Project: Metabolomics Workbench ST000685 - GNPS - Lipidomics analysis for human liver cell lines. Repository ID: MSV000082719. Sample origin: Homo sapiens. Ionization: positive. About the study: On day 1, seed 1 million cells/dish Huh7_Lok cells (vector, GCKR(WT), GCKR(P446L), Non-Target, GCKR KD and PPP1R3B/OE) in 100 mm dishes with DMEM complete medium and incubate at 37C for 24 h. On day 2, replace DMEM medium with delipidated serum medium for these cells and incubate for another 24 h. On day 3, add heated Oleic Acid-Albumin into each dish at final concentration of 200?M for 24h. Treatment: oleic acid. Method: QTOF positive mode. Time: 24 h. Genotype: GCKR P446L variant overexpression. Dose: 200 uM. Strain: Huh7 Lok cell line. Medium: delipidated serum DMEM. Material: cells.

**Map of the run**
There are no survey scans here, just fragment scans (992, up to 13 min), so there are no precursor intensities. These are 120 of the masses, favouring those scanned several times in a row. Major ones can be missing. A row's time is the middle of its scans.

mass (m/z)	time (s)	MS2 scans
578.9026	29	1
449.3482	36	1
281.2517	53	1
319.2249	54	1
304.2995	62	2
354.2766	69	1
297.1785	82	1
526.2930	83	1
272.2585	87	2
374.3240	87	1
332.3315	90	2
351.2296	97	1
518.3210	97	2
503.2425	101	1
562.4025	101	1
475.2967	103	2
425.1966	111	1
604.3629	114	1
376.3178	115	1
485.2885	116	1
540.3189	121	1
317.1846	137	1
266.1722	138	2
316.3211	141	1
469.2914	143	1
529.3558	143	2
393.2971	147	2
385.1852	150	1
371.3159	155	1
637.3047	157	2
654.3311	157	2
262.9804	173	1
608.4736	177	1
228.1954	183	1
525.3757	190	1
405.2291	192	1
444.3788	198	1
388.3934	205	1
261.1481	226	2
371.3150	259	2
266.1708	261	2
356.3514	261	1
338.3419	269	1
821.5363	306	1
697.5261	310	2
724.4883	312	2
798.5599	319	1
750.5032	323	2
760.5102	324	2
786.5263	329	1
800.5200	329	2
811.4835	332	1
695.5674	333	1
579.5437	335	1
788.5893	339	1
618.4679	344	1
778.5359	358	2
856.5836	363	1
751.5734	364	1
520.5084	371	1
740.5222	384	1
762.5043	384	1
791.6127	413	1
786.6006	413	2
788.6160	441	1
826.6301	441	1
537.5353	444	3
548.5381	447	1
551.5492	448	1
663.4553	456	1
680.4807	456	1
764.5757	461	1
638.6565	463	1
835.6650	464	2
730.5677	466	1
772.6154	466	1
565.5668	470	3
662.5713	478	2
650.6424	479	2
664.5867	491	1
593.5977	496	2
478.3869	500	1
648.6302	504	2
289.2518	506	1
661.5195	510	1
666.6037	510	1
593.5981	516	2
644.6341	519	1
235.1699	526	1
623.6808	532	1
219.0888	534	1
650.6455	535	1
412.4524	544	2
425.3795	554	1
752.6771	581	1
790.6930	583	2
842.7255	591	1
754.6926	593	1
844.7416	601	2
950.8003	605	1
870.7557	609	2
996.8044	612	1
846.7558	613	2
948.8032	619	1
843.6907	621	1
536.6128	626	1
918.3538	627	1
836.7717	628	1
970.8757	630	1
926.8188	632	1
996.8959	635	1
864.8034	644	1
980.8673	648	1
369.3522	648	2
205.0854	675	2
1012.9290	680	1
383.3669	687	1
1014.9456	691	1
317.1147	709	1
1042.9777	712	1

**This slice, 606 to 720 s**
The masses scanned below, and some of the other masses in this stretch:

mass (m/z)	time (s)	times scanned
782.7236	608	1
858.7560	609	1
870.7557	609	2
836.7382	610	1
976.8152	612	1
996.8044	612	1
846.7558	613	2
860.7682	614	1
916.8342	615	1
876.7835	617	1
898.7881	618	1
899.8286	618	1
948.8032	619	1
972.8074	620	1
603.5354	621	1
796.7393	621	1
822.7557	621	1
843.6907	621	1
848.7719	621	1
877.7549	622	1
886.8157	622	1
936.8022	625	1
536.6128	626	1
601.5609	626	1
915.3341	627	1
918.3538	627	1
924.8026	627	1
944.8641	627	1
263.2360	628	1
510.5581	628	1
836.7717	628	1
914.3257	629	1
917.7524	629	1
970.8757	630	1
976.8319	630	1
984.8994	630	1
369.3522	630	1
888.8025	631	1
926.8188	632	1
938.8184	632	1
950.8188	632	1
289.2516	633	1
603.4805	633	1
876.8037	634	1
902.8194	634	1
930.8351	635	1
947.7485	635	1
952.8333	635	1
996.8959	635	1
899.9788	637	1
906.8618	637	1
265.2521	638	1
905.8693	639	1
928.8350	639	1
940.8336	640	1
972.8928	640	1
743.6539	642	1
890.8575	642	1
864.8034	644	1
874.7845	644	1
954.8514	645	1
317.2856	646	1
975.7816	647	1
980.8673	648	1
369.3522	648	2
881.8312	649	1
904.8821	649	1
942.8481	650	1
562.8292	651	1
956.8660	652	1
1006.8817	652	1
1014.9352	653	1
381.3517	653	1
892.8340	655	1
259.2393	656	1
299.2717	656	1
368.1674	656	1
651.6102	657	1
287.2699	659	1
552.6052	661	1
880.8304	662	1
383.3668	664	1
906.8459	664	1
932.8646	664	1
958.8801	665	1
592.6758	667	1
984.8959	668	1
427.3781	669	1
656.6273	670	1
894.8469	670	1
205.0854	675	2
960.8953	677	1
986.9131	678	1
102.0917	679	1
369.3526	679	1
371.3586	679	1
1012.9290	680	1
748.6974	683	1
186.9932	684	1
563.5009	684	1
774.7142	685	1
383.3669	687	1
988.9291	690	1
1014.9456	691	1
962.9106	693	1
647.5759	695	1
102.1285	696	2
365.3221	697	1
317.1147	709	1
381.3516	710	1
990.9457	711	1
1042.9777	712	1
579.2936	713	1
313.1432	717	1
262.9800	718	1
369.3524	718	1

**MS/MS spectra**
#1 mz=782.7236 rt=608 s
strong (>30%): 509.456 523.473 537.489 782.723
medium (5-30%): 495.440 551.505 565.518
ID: Lipid: TG 45:0 (C48H92O6, [M+NH4]+).
Peak formulas, by exact mass:
- 782.723 precursor
- 565.518 C36H69O4+
- 551.505 C35H67O4+
- 537.489 C34H65O4+
- 523.473 C33H63O4+
- 509.456 C32H61O4+
- 495.440 C31H59O4+

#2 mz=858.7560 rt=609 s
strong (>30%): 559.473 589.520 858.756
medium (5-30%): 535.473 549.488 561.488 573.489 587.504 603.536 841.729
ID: Lipid: TG 51:4 (C54H96O6, [M+NH4]+). Sum composition; the individual chains are not resolved.
Peak formulas, by exact mass:
- 858.756 precursor
- 841.729 C54H97O6+ (NH3 lost)
- 603.536 C39H71O4+
- 589.520 C38H69O4+
- 587.504 C38H67O4+
- 573.489 C37H65O4+
- 561.488 C36H65O4+
- 559.473 C36H63O4+
- 549.488 C35H65O4+
- 535.473 C34H63O4+

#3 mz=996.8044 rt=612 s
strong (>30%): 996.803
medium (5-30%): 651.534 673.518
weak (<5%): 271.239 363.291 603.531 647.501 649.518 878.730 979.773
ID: Lipid: TG 62:12 (C65H102O6, [M+NH4]+).
Peak formulas, by exact mass:
- 996.803 precursor
- 979.773 C65H103O6+ (NH3 lost)
- 673.518 C45H69O4+
- 651.534 C43H71O4+
- 649.518 C43H69O4+
- 647.501 C43H67O4+
- 603.531 C39H71O4+

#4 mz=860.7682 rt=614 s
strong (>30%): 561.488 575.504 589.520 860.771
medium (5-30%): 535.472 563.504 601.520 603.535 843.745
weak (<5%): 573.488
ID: Level 3: TG 51:3 | C54H98O6 | [M+NH4]+.
Peak formulas, by exact mass:
- 860.771 precursor
- 843.745 C54H99O6+ (NH3 lost)
- 603.535 C39H71O4+
- 601.520 C39H69O4+
- 589.520 C38H69O4+
- 575.504 C37H67O4+
- 573.488 C37H65O4+
- 563.504 C36H67O4+
- 561.488 C36H65O4+
- 535.472 C34H63O4+

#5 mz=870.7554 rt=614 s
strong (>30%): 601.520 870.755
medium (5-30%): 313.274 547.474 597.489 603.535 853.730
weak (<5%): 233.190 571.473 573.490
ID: [M+NH4]+ of TG 52:5, C55H96O6 (rule-based lipid annotation).
Peak formulas, by exact mass:
- 870.755 precursor
- 853.730 C55H97O6+ (NH3 lost)
- 603.535 C39H71O4+
- 601.520 C39H69O4+
- 597.489 C39H65O4+
- 573.490 C37H65O4+
- 571.473 C37H63O4+
- 547.474 C35H63O4+
- 313.274 C19H37O3+
- 233.190 C16H25O+

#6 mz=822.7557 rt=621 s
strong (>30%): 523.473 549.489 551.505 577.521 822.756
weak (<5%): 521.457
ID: [M+NH4]+ of TG 48:1, C51H96O6 (rule-based lipid annotation).
Peak formulas, by exact mass:
- 822.756 precursor
- 577.521 C37H69O4+
- 551.505 C35H67O4+
- 549.489 C35H65O4+
- 523.473 C33H63O4+
- 521.457 C33H61O4+

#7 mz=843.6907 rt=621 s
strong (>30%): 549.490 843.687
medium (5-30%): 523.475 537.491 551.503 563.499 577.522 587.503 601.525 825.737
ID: Elutes with scan 6, and together they fit one molecule, C51H96O6, as [M+NH4]+ there and [M+K]+ here. That would make the ion C51H96KO6+.
Peak formulas, by exact mass:
- 843.687 precursor
- 587.503 C38H67O4+
- 577.522 C37H69O4+
- 563.499 C36H67O4+
- 551.503 C35H67O4+
- 549.490 C35H65O4+
- 537.491 C34H65O4+
- 523.475 C33H63O4+

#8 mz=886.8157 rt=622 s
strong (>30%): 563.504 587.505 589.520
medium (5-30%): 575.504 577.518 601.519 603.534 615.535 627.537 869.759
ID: Unassigned.

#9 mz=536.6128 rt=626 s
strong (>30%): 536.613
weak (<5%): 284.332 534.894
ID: Ion formula C37H78N+; adduct and structure open. A better scan would help confirm this.

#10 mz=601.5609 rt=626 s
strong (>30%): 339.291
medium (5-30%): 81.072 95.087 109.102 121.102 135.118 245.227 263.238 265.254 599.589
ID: Low-mass fragments fit 135.118 C10H15+, 121.102 C9H13+.

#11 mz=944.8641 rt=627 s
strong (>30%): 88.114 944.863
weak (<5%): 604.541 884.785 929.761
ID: Best ion formula, uncertain: C60H114NO6+. A better scan would help confirm this.

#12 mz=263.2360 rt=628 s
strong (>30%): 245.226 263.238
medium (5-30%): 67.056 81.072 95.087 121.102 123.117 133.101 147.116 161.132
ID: Ion formula C18H31O+; adduct and structure open. (p = 1.00). Likely class: Fatty Acyls.
Peak formulas, by exact mass:
- 263.238 precursor
- 245.226 C18H29+ (H2O lost)
- 161.132 C12H17+
- 147.116 C11H15+
- 133.101 C10H13+
- 123.117 C9H15+

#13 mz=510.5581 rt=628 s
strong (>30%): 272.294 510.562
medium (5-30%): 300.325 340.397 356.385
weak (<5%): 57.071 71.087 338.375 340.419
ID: Likely formula C34H72NO ([M]+, ion C34H72NO+). (p = 0.75).
Ranked candidates for C34H72NO [M]+:
- CCCCCCCCCCCCCCCCC[N+](CCO)(CCCC)CCCCCCCCCCC (in silico) 0.14
- none of these 0.86
Peak formulas, by exact mass:
- 510.562 precursor
- 338.375 C23H48N+
- 300.325 C19H42NO+
- 272.294 C17H38NO+

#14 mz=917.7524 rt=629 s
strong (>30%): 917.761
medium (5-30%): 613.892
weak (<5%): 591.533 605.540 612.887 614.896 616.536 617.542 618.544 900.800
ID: Best ion formula, uncertain: C58H102NaO6+. This ion alone may not settle the call.

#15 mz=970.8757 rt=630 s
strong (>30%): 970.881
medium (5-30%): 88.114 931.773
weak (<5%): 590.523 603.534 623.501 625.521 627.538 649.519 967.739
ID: Best ion formula, uncertain: C62H116NO6+. A better scan would help confirm this.

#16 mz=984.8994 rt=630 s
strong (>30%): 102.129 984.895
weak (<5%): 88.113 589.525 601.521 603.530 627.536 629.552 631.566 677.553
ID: Best ion formula, uncertain: C63H118NO6+. (p = 0.87).
Peak formulas, by exact mass:
- 984.895 precursor
- 677.553 C41H75NO6+•
- 631.566 C41H75O4+
- 629.552 C41H73O4+
- 627.536 C41H71O4+
- 603.530 C39H71O4+
- 601.521 C39H69O4+

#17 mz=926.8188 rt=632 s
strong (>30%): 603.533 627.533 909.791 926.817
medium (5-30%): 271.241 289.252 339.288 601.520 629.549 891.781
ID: triacylglycerol; TG 56:5; C59H104O6; [M+NH4]+. Only the total of carbons and double bonds is known.
Peak formulas, by exact mass:
- 926.817 precursor
- 909.791 C59H105O6+ (NH3 lost)
- 891.781 C59H103O5+ (H2O + NH3 lost)
- 629.549 C41H73O4+
- 627.533 C41H71O4+
- 603.533 C39H71O4+
- 601.520 C39H69O4+
- 339.288 C21H39O3+
- 289.252 C20H33O+
- 271.241 C20H31+

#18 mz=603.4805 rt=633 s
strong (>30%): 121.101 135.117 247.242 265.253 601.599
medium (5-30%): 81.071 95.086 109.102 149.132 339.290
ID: Low-mass fragments fit 149.132 C11H17+, 135.117 C10H15+, 121.101 C9H13+, 109.102 C8H13+, 95.086 C7H11+. Tentative formulas, best first: C34H67O8+ 0.15; C41H63O3+ 0.09.

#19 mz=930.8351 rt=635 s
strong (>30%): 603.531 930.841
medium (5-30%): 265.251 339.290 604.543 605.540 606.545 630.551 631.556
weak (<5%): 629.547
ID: Best ion formula, uncertain: C59H110NO6+. The selected precursor is its M+2 isotope peak. (p = 0.72)

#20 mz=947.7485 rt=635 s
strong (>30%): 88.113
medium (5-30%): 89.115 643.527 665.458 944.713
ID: Appears at about the same time as scan 17, and together they fit one molecule, C59H104O6, as [M+NH4]+ there and [M+K]+ here. That would make the ion C59H104KO6+.

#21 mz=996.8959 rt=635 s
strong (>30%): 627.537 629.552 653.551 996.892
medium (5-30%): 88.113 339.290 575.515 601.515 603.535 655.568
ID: Likely formula C64H114O6 ([M+NH4]+, ion C64H118NO6+). (p = 0.82). Likely class: Glycerolipids.
Peak formulas, by exact mass:
- 996.892 precursor
- 655.568 C43H75O4+
- 653.551 C43H73O4+
- 629.552 C41H73O4+
- 627.537 C41H71O4+
- 603.535 C39H71O4+
- 601.515 C39H69O4+
- 339.290 C21H39O3+

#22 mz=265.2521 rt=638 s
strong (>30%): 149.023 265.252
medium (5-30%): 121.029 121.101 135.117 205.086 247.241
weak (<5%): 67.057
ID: Ion formula C18H33O+; adduct and structure open.

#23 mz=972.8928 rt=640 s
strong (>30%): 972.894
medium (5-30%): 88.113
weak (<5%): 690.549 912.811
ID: Best ion formula, uncertain: C62H118NO6+. (p = 0.74)

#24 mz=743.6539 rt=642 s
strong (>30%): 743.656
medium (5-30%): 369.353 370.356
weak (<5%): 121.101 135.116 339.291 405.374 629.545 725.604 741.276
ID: Tentative formulas, best first: C48H87O5+ 0.55. Top candidate: [M+H]+ of C48H86O5. Under C48H87O5+: assigned ions: 629.545 C41H73O4+, 405.374 C27H49O2+, 369.353 C27H45+, 339.291 C21H39O3+, 135.116 C10H15+, 121.101 C9H13+.

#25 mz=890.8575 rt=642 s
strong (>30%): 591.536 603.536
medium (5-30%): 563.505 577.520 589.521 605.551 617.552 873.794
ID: Best ion formula, uncertain: C57H112NO5+.
Peak formulas, by exact mass:
- 605.551 C39H73O4+
- 591.536 C38H71O4+
- 577.520 C37H69O4+
- 563.505 C36H67O4+

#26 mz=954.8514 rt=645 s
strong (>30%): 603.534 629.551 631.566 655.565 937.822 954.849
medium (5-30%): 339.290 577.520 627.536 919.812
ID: triacylglycerol; TG 58:5; C61H108O6; [M+NH4]+.
Peak formulas, by exact mass:
- 954.849 precursor
- 937.822 C61H109O6+ (NH3 lost)
- 919.812 C61H107O5+ (H2O + NH3 lost)
- 655.565 C43H75O4+
- 631.566 C41H75O4+
- 629.551 C41H73O4+
- 627.536 C41H71O4+
- 603.534 C39H71O4+
- 577.520 C37H69O4+
- 339.290 C21H39O3+

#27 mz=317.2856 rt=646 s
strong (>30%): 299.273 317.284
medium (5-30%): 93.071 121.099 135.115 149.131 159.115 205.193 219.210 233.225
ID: A weak lead: FA 22:3, C22H38O2, [M+H-H2O]+. (p = 0.52).
Peak formulas, by exact mass:
- 317.284 precursor
- 299.273 C22H35+ (H2O lost)
- 233.225 C17H29+ (C5H8O lost)
- 219.210 C16H27+ (C6H10O lost)
- 149.131 C11H17+

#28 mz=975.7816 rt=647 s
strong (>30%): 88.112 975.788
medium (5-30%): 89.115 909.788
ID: Elutes with scan 26, and together they fit one molecule, C61H108O6, as [M+NH4]+ there and [M+K]+ here. So this ion is probably C61H108KO6+.

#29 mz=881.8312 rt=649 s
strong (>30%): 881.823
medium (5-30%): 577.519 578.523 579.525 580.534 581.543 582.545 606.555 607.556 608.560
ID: Best ion formula, uncertain: C54H109N2O6+. This ion alone may not settle the call. (p = 0.82).
Peak formulas, by exact mass:
- 881.823 precursor
- 608.560 C38H74NO4+
- 582.545 C36H72NO4+

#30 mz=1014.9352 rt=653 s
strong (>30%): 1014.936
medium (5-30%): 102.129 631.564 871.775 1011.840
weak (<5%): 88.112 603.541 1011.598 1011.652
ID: Best ion formula, uncertain: C65H124NO6+. A better scan would help confirm this.

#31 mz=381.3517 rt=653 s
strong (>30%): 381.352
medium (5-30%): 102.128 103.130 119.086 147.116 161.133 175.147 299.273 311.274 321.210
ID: Low-mass fragments fit 161.133 C12H17+, 147.116 C11H15+, 119.086 C9H11+, 102.128 C6H16N+.

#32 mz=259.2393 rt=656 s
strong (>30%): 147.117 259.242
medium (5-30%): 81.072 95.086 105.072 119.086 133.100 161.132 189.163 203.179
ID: Low-mass fragments fit 133.100 C10H13+, 95.086 C7H11+.

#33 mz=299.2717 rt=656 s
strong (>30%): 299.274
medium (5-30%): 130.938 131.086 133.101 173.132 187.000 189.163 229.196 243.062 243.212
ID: Low-mass fragments fit 133.101 C10H13+, 131.086 C10H11+.

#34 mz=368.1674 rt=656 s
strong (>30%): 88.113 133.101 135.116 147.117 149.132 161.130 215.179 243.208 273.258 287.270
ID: Low-mass fragments fit 149.132 C11H17+, 147.117 C11H15+, 133.101 C10H13+.

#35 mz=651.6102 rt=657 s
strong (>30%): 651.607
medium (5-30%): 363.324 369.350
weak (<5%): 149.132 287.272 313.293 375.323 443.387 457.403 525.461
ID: Probably CE 18:1, C45H78O2, as [M+H]+. (p = 0.89).
Peak formulas, by exact mass:
- 651.607 precursor
- 457.403 C31H53O2+
- 443.387 C30H51O2+
- 375.323 C25H43O2+
- 369.350 C27H45+
- 363.324 C24H43O2+
- 287.272 C21H35+
- 149.132 C11H17+

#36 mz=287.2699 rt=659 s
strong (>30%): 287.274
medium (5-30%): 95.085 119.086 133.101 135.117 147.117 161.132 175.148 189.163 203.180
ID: Low-mass fragments fit 95.085 C7H11+.

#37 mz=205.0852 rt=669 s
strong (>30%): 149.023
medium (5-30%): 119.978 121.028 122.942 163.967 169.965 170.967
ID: [M+H-H2O]+ of C12H14O4; probably Monobutyl phthalate, CCCCOC(=O)c1ccccc1C(=O)O or a near isomer. (p = 0.82). Likely class: Benzene and substituted derivatives.
Ranked candidates for C12H14O4 [M+H-H2O]+:
- Monobutyl phthalate, CCCCOC(=O)c1ccccc1C(=O)O 0.39
- none of these 0.61
Peak formulas, by exact mass:
- 149.023 C8H5O3+ (C4H8 lost)
- 121.028 C7H5O2+ (C5H8O lost)

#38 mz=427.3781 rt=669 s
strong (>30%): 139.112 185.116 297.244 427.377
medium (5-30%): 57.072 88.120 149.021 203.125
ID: Best ion formula, uncertain: C26H51O4+. The call may need more than this one scan. (p = 0.53).
Ranked candidates for C26H50O4 [M+H]+:
- Dioctyl sebacate, CCCCCCCCOC(=O)CCCCCCCCC(=O)OCCCCCCCC 0.16
- none of these 0.84
Peak formulas, by exact mass:
- 427.377 precursor
- 185.116 C10H17O3+
- 139.112 C9H15O+

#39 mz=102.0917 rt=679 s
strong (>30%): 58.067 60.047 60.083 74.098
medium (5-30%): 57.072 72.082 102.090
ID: Best ion formula, uncertain: C5H12NO+.

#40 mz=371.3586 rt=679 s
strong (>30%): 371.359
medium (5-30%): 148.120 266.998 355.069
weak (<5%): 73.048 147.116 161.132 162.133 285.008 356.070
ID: No confident match or formula.

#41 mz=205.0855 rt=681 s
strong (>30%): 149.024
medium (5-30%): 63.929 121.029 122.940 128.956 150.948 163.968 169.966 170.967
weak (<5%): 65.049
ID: [M+H-H2O]+ of C12H14O4; probably Monobutyl phthalate, CCCCOC(=O)c1ccccc1C(=O)O or a near isomer. (p = 0.82). Likely class: Benzene and substituted derivatives.
Ranked candidates for C12H14O4 [M+H-H2O]+:
- Monobutyl phthalate, CCCCOC(=O)c1ccccc1C(=O)O 0.39
- none of these 0.61
Peak formulas, by exact mass:
- 149.024 C8H5O3+ (C4H8 lost)
- 121.029 C7H5O2+ (C5H8O lost)

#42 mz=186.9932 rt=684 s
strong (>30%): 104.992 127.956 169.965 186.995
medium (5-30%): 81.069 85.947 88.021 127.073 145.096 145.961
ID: Losses from the precursor: NH3 to 169.965.

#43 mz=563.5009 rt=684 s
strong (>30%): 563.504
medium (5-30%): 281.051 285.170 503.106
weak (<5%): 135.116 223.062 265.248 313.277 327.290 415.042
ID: Unknown.

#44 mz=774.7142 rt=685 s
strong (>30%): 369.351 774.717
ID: A weak lead: CE 26:4, C53H88O2, [M+NH4]+. (p = 0.65).
Peak formulas, by exact mass:
- 774.717 precursor
- 369.351 C27H45+

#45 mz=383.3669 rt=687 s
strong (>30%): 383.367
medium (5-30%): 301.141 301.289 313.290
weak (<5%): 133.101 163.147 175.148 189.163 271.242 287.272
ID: Low-mass fragments fit 163.147 C12H19+, 133.101 C10H13+.

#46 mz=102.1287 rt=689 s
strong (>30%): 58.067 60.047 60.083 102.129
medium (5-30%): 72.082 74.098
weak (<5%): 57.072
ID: Best ion formula, uncertain: C6H16N+.

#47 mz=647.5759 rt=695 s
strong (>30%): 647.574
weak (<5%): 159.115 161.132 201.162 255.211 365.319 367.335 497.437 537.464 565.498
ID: Best ion formula, uncertain: C45H75O2+. (p = 0.78).
Peak formulas, by exact mass:
- 647.574 precursor
- 565.498 C39H65O2+ (C6H10 lost)
- 537.464 C37H61O2+
- 497.437 C34H57O2+
- 367.335 C27H43+
- 365.319 C27H41+
- 255.211 C19H27+
- 201.162 C15H21+
- 161.132 C12H17+

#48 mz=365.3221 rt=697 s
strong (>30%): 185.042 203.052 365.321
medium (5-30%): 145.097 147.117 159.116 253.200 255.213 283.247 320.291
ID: Best ion formula, uncertain: C27H41+. Possibly formed in the source.

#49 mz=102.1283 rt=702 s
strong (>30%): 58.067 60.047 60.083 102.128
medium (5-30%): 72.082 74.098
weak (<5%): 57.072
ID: Best ion formula, uncertain: C6H16N+. Much of the strong signal is not assigned to this ion.

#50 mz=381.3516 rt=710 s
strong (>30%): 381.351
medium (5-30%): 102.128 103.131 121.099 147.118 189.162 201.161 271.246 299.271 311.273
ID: Low-mass fragments fit 102.128 C6H16N+.

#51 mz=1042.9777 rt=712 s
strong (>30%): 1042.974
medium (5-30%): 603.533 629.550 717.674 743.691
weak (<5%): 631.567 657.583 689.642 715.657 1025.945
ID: Best ion formula, uncertain: C67H128NO6+.
Peak formulas, by exact mass:
- 1042.974 precursor
- 1025.945 C67H125O6+ (NH3 lost)
- 743.691 C49H91O4+
- 717.674 C47H89O4+
- 715.657 C47H87O4+
- 689.642 C45H85O4+
- 657.583 C43H77O4+
- 631.567 C41H75O4+
- 629.550 C41H73O4+
- 603.533 C39H71O4+

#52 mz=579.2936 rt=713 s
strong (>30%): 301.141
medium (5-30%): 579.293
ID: Best ion formula, uncertain: C32H44NaO8+. (p = 0.72).
Peak formulas, by exact mass:
- 579.293 precursor
- 301.141 C16H22NaO4+

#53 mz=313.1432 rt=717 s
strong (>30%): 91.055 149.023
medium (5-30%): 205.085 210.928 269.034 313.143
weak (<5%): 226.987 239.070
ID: [M+H]+ of C19H20O4; probably Benzyl butyl phthalate, CCCCOC(=O)c1ccccc1C(=O)OCc1ccccc1 or a near isomer. (p = 0.80). Likely class: Benzene and substituted derivatives.
Ranked candidates for C19H20O4 [M+H]+:
- Benzyl butyl phthalate, CCCCOC(=O)c1ccccc1C(=O)OCc1ccccc1 0.45
- none of these 0.55
Peak formulas, by exact mass:
- 313.143 precursor
- 239.070 C15H11O3+ (C4H10O lost)
- 205.085 C12H13O3+
- 149.023 C8H5O3+
- 91.055 C7H7+

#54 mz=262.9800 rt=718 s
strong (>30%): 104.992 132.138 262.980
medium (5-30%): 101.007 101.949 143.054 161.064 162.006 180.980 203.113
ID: No confident match or formula.

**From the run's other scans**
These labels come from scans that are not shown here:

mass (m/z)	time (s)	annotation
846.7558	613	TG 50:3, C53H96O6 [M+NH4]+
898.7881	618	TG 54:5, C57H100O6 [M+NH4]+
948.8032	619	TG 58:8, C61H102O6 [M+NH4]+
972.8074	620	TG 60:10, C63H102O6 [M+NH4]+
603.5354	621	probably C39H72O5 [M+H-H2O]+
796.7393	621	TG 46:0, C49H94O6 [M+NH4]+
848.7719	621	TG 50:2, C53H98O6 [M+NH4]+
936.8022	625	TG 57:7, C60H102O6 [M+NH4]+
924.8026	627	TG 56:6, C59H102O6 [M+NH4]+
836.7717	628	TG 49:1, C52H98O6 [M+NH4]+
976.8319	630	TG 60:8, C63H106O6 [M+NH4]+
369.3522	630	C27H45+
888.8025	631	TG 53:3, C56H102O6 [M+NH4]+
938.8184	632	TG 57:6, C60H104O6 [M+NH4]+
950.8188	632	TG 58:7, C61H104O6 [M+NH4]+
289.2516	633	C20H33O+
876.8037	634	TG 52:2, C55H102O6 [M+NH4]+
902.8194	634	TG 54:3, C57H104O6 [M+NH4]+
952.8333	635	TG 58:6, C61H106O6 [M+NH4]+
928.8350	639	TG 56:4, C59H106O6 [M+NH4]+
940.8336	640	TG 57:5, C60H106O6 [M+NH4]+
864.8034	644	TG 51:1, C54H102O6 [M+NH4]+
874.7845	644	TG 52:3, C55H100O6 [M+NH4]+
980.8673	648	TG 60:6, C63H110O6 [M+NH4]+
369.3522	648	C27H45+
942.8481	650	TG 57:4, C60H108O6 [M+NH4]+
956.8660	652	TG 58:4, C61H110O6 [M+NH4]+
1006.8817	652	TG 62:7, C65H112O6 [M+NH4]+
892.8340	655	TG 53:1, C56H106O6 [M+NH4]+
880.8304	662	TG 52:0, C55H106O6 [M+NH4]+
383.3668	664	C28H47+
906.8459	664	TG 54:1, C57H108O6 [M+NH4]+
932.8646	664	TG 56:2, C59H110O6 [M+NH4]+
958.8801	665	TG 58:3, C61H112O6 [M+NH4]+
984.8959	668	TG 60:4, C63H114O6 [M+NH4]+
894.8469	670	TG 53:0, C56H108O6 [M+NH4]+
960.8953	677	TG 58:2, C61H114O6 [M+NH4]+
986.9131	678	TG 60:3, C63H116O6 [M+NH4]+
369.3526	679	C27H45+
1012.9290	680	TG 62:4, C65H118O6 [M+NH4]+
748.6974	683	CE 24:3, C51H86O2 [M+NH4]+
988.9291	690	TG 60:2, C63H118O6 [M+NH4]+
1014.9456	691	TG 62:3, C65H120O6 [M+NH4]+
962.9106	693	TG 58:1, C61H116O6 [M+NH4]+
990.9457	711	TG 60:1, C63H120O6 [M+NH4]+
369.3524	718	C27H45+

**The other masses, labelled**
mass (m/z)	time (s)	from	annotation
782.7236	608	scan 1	TG 45:0, C48H92O6 [M+NH4]+
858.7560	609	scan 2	TG 51:4, C54H96O6 [M+NH4]+
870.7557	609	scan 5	TG 52:5, C55H96O6 [M+NH4]+
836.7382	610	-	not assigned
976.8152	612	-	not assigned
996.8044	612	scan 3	TG 62:12, C65H102O6 [M+NH4]+
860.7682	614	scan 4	TG 51:3, C54H98O6 [M+NH4]+
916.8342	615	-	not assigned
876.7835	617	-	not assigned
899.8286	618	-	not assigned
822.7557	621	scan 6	TG 48:1, C51H96O6 [M+NH4]+
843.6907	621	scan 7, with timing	probably [M+K]+ of the molecule that gives 822.7557 (TG 48:1)
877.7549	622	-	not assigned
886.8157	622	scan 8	not assigned
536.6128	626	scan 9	probably C37H78N+
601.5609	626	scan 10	not assigned
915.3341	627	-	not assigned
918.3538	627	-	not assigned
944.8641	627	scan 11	tentatively C60H114NO6+
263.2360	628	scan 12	C18H31O+
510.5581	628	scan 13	probably C34H72NO [M]+
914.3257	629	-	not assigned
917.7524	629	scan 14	tentatively C58H102NaO6+
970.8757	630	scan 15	tentatively C62H116NO6+
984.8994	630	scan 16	tentatively C63H118NO6+
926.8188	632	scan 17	TG 56:5, C59H104O6 [M+NH4]+
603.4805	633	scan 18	not assigned
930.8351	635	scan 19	perhaps an isotope peak of C59H110NO6+
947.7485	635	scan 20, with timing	probably [M+K]+ of the molecule that gives 926.8188 (TG 56:5)
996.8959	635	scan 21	probably C64H114O6 [M+NH4]+
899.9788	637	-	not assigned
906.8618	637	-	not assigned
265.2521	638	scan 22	probably C18H33O+
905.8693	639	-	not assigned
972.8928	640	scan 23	tentatively C62H118NO6+
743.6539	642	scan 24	not assigned
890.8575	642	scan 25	tentatively C57H112NO5+
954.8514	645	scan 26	TG 58:5, C61H108O6 [M+NH4]+
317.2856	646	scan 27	tentatively FA 22:3, C22H38O2 [M+H-H2O]+
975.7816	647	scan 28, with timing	probably [M+K]+ of the molecule that gives 954.8514 (TG 58:5)
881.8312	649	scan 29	tentatively C54H109N2O6+
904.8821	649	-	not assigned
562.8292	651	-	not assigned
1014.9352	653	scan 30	tentatively C65H124NO6+
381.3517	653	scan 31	not assigned
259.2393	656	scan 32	not assigned
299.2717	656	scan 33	not assigned
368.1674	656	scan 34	not assigned
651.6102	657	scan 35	likely CE 18:1, C45H78O2 [M+H]+
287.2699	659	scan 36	not assigned
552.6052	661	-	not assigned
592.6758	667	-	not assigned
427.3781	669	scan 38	tentatively C26H51O4+
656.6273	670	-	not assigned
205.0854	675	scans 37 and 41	likely Monobutyl phthalate or an isomer, C12H14O4 [M+H-H2O]+, usually a lab contaminant
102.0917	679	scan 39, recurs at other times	tentatively C5H12NO+ (perhaps background, or a peak's tail)
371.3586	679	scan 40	not assigned
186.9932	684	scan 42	not assigned
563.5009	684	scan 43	not assigned
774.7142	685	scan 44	tentatively CE 26:4, C53H88O2 [M+NH4]+
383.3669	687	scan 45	not assigned
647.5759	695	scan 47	tentatively C45H75O2+
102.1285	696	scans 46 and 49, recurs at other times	tentatively C6H16N+ (perhaps background, or a peak's tail)
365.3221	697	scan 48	tentatively C27H41+
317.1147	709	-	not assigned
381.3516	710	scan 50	not assigned
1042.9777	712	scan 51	tentatively C67H128NO6+
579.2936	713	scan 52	tentatively C32H44NaO8+
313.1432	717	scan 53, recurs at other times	likely Benzyl butyl phthalate or an isomer, C19H20O4 [M+H]+, usually a lab contaminant (perhaps background, or a peak's tail)
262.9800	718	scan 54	not assigned

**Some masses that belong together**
- At 621 s, 2 masses probably come from one molecule, TG 48:1 (C51H96O6): 822.7557 [M+NH4]+ and 843.6907 [M+K]+.
- At 632 s, 2 masses probably come from one molecule, TG 56:5 (C59H104O6): 926.8188 [M+NH4]+ and 947.7485 [M+K]+.
- At 645 s, 2 masses probably come from one molecule, TG 58:5 (C61H108O6): 954.8514 [M+NH4]+ and 975.7816 [M+K]+.